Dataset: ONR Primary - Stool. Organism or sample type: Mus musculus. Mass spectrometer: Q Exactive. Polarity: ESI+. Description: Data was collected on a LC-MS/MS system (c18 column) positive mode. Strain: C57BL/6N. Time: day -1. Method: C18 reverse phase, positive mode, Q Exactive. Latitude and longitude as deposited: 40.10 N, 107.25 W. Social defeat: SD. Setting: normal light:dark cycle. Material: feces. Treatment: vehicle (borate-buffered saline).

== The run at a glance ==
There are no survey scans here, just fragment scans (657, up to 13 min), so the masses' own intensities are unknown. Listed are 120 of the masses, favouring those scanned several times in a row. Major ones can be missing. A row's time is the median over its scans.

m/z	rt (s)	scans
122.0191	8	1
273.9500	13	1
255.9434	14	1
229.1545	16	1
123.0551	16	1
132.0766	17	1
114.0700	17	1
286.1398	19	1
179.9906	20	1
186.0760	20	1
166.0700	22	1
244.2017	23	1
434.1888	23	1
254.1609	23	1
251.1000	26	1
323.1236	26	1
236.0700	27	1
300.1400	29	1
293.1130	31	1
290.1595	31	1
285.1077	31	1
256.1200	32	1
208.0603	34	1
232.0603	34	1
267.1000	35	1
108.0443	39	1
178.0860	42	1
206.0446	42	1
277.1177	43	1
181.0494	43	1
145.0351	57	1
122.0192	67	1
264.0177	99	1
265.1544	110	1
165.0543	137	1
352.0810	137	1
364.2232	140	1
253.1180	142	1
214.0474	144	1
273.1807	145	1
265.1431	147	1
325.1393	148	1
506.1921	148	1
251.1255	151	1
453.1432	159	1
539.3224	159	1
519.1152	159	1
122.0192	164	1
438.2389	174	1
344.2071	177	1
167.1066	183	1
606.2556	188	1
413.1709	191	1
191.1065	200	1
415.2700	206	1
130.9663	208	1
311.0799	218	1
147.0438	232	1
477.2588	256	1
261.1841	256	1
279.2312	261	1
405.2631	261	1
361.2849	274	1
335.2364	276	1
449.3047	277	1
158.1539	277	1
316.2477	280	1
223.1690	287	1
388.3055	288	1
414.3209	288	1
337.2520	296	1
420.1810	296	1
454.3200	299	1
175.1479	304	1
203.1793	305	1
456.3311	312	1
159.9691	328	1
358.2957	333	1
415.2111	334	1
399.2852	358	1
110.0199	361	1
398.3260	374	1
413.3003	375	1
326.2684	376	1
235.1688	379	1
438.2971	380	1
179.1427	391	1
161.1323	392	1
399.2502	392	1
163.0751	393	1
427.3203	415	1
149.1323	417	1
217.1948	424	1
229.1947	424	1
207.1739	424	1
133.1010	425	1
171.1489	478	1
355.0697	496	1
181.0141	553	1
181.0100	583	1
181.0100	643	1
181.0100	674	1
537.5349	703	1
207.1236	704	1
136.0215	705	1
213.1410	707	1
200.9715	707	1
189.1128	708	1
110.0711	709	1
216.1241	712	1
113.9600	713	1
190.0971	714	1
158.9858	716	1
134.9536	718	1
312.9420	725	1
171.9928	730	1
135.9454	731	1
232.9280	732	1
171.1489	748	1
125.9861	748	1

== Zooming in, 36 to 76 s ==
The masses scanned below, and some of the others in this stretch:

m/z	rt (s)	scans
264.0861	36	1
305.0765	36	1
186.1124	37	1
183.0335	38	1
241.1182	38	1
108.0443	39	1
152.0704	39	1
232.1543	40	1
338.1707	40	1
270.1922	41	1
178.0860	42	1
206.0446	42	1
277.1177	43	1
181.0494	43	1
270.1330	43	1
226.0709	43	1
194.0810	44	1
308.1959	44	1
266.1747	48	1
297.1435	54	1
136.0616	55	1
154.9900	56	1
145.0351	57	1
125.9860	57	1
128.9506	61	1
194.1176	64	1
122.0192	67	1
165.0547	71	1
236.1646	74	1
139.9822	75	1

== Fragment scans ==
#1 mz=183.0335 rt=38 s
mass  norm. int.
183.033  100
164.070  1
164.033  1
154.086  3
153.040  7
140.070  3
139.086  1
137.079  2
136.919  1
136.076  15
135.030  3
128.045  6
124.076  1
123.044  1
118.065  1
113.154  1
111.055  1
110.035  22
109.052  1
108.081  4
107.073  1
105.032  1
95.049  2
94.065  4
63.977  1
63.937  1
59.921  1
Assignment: Mass differences fit CH4S to 135.030. Low-mass fragments fit 135.030 C5H3N4O+, 123.044 C7H7O2+, 118.065 C8H8N+, 110.035 C4H4N3O+, 95.049 C6H7O+, 94.065 C6H8N+.

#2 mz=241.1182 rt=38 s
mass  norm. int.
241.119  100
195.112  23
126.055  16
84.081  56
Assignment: Likely formula C11H16N2O4 ([M+H]+, ion C11H17N2O4+). Confidence 0.87.
Assigned peaks: m/z 241.119 precursor; m/z 195.112 C10H15N2O2+; m/z 126.055 C6H8NO2+; m/z 84.081 C5H10N+

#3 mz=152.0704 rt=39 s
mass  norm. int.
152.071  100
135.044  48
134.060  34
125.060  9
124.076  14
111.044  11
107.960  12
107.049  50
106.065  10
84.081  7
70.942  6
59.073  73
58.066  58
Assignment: The ion is C8H10NO2+. Confidence 1.00.
Assigned peaks: m/z 152.071 precursor; m/z 135.044 C8H7O2+; m/z 134.060 C8H8NO+; m/z 125.060 C7H9O2+; m/z 124.076 C7H10NO+; m/z 111.044 C6H7O2+; m/z 107.049 C7H7O+; m/z 106.065 C7H8N+

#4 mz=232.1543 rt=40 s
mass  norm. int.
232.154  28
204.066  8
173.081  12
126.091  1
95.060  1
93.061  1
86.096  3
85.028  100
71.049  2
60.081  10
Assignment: [M+H]+ of CAR 4:0, C11H21NO4 (rule-based lipid annotation). Branching and the place of the chain on the backbone are not determined.
Assigned peaks: m/z 232.154 precursor; m/z 173.081 C8H13O4+; m/z 85.028 C4H5O2+; m/z 60.081 C3H10N+

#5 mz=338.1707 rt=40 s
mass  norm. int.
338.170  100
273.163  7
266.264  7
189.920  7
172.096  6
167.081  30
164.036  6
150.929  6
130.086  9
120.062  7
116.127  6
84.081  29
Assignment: Ion formula probably C16H24N3O5+. This scan alone may not settle the call. Confidence 0.70.
Assigned peaks: m/z 338.170 precursor; m/z 172.096 C8H14NO3+; m/z 167.081 C8H11N2O2+; m/z 130.086 C6H12NO2+; m/z 84.081 C5H10N+

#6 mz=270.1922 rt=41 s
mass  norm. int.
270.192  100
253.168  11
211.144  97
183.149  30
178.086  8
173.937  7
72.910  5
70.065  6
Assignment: Tentatively cyclo(L-Leu-Arg), CC(C)CC1NC(=O)C(CCCNC(=N)N)NC1=O or a related isomer (C12H23N5O2, [M+H]+). Confidence 0.51.
Assigned peaks: m/z 270.192 precursor; m/z 211.144 C11H19N2O2+; m/z 183.149 C10H19N2O+; m/z 70.065 C4H8N+
Possible structures for C12H23N5O2 [M+H]+ (probability): cyclo(L-Leu-Arg), CC(C)CC1NC(=O)C(CCCNC(=N)N)NC1=O (44%); CCC(C)C1NC(=O)C(CCCNC(=N)N)NC1=O (in silico) (7%); something else (49%)

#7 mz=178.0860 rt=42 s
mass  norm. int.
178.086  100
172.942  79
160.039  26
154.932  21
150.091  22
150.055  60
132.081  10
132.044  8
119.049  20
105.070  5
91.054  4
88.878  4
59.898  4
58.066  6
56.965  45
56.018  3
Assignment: The ion is C10H12NO2+.

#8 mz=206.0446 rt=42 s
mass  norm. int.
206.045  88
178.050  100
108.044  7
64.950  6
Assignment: Likely formula C10H7NO4 ([M+H]+, ion C10H8NO4+). Confidence 0.77.
Assigned peaks: m/z 206.045 precursor; m/z 178.050 C9H8NO3+; m/z 108.044 C6H6NO+
Possible structures for C10H7NO4 [M+H]+ (probability): xanthurenic acid, O=C(O)c1cc(O)c2cccc(O)c2n1 (39%); 4,8-dioxo-1,5-dihydroquinoline-2-carboxylic acid, O=C(O)c1cc(=O)c2c([nH]1)C(=O)C=CC2 (13%); something else (48%)

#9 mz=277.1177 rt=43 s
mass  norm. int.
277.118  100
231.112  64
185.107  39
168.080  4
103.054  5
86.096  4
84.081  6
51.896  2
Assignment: Likely formula C14H16N2O4 ([M+H]+, ion C14H17N2O4+). Confidence 0.89.
Assigned peaks: m/z 277.118 precursor; m/z 231.112 C13H15N2O2+; m/z 185.107 C12H13N2+; m/z 168.080 C12H10N+; m/z 103.054 C8H7+; m/z 86.096 C5H12N+; m/z 84.081 C5H10N+

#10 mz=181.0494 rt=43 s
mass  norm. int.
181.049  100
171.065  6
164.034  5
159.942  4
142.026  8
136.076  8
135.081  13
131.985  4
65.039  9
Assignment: Ion formula probably C9H9O4+.

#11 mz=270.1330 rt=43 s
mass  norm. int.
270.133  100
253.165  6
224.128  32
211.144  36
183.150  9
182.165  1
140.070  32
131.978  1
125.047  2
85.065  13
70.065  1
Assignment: Ion formula probably C13H20NO5+. This scan alone may not settle the call. Confidence 0.80.
Assigned peaks: m/z 270.133 precursor; m/z 224.128 C12H18NO3+; m/z 140.070 C7H10NO2+; m/z 85.065 C5H9O+

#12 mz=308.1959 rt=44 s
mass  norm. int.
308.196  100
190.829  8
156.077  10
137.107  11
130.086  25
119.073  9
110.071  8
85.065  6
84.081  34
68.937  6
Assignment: Ion formula probably C16H26N3O3+. Confidence 0.87. Class: Carboxylic acids and derivatives. This scan alone may not settle the call.
Assigned peaks: m/z 308.196 precursor; m/z 156.077 C6H10N3O2+; m/z 137.107 C8H13N2+; m/z 130.086 C6H12NO2+; m/z 119.073 C8H9N+•; m/z 110.071 C5H8N3+; m/z 85.065 C5H9O+; m/z 84.081 C5H10N+

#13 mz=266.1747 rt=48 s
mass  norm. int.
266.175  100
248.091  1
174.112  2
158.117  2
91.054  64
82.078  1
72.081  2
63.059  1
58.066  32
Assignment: The ion is C15H24NO3+. Confidence 1.00.
Assigned peaks: m/z 266.175 precursor; m/z 91.054 C7H7+; m/z 58.066 C3H8N+
Possible structures (probability): 4-(dimethylamino)-6-methyl-2-phenylmethoxyoxan-3-ol, CC1CC(N(C)C)C(O)C(OCc2ccccc2)O1 as [M+H]+ (7%); CC[N+](C)(C)CC(O)CC(=O)OCc1ccccc1 as [M]+ (in silico) (3%); something else (90%)

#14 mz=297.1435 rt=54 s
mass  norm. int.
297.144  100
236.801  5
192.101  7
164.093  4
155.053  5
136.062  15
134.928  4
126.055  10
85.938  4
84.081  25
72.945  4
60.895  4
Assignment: Low-mass fragments fit 164.093 C7H10N5+, 126.055 C6H8NO2+, 84.081 C5H10N+. Often a marker: 84.081 (lysine or pipecolate immonium); isomers are possible.

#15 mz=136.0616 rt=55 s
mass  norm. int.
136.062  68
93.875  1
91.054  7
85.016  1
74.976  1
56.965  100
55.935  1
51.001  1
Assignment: The ion is C5H6N5+.

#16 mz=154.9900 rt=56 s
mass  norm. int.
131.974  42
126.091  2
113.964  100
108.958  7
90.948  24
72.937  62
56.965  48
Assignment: Reads as inorganic or metal-containing ion. Confidence 0.80.

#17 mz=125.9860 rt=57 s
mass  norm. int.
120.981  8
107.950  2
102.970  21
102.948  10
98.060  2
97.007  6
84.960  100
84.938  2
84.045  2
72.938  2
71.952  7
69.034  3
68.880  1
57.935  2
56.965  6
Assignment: Reads as inorganic or metal-containing ion. Confidence 0.80.

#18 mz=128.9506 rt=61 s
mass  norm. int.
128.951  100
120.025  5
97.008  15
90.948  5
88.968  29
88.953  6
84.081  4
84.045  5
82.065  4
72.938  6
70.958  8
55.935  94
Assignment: Reads as inorganic or metal-containing ion. Confidence 0.80.

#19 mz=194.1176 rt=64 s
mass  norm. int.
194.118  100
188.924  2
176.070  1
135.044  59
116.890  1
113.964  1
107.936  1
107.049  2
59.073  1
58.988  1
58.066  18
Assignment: [M]+ of C11H16NO2; best candidate, uncertain: (4-carboxyphenyl)methyl-trimethylazanium, C[N+](C)(C)Cc1ccc(C(=O)O)cc1. Confidence 0.58.
Assigned peaks: m/z 194.118 precursor; m/z 135.044 C8H7O2+; m/z 58.066 C3H8N+
Possible structures for C11H16NO2 [M]+ (probability): (4-carboxyphenyl)methyl-trimethylazanium, C[N+](C)(C)Cc1ccc(C(=O)O)cc1 (58%); (3-carboxyphenyl)methyl-trimethylazanium, C[N+](C)(C)Cc1cccc(C(=O)O)c1 (6%); something else (36%)

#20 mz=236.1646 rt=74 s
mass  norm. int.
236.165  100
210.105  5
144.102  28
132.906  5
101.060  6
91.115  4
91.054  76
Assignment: Likely formula C14H22NO2 ([M]+, ion C14H22NO2+). Confidence 0.71.
Assigned peaks: m/z 236.165 precursor; m/z 144.102 C7H14NO2+; m/z 101.060 C5H9O2+; m/z 91.054 C7H7+
Possible structures for C14H22NO2 [M]+ (probability): C[N+](C)(CCCCC(=O)O)Cc1ccccc1 (in silico) (17%); something else (83%)

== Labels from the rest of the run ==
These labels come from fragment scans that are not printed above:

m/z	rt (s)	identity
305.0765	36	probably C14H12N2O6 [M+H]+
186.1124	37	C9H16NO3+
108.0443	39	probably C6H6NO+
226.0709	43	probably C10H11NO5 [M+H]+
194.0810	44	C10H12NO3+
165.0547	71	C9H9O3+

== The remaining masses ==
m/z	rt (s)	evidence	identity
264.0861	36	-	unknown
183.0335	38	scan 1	unknown
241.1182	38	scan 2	probably C11H16N2O4 [M+H]+
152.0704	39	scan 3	C8H10NO2+
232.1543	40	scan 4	CAR 4:0, C11H21NO4 [M+H]+
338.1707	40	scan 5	tentatively C16H24N3O5+
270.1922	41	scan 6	tentatively cyclo(L-Leu-Arg) or an isomer, C12H23N5O2 [M+H]+
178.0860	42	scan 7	probably C10H12NO2+
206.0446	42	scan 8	probably C10H7NO4 [M+H]+
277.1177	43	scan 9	probably C14H16N2O4 [M+H]+
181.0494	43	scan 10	tentatively C9H9O4+
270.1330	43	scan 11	tentatively C13H20NO5+
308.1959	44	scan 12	tentatively C16H26N3O3+
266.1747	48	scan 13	C15H24NO3+
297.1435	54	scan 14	unknown
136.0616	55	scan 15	probably C5H6N5+
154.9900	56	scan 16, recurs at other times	probably an inorganic or metal-containing ion (perhaps background, or a peak's tail)
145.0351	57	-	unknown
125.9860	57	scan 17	probably an inorganic or metal-containing ion
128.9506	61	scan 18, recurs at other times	probably an inorganic or metal-containing ion (perhaps background, or a peak's tail)
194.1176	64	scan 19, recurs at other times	tentatively (4-carboxyphenyl)methyl-trimethylazanium, C11H16NO2 [M]+, usually a lab contaminant (perhaps background, or a peak's tail)
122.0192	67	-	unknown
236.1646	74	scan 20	probably C14H22NO2 [M]+
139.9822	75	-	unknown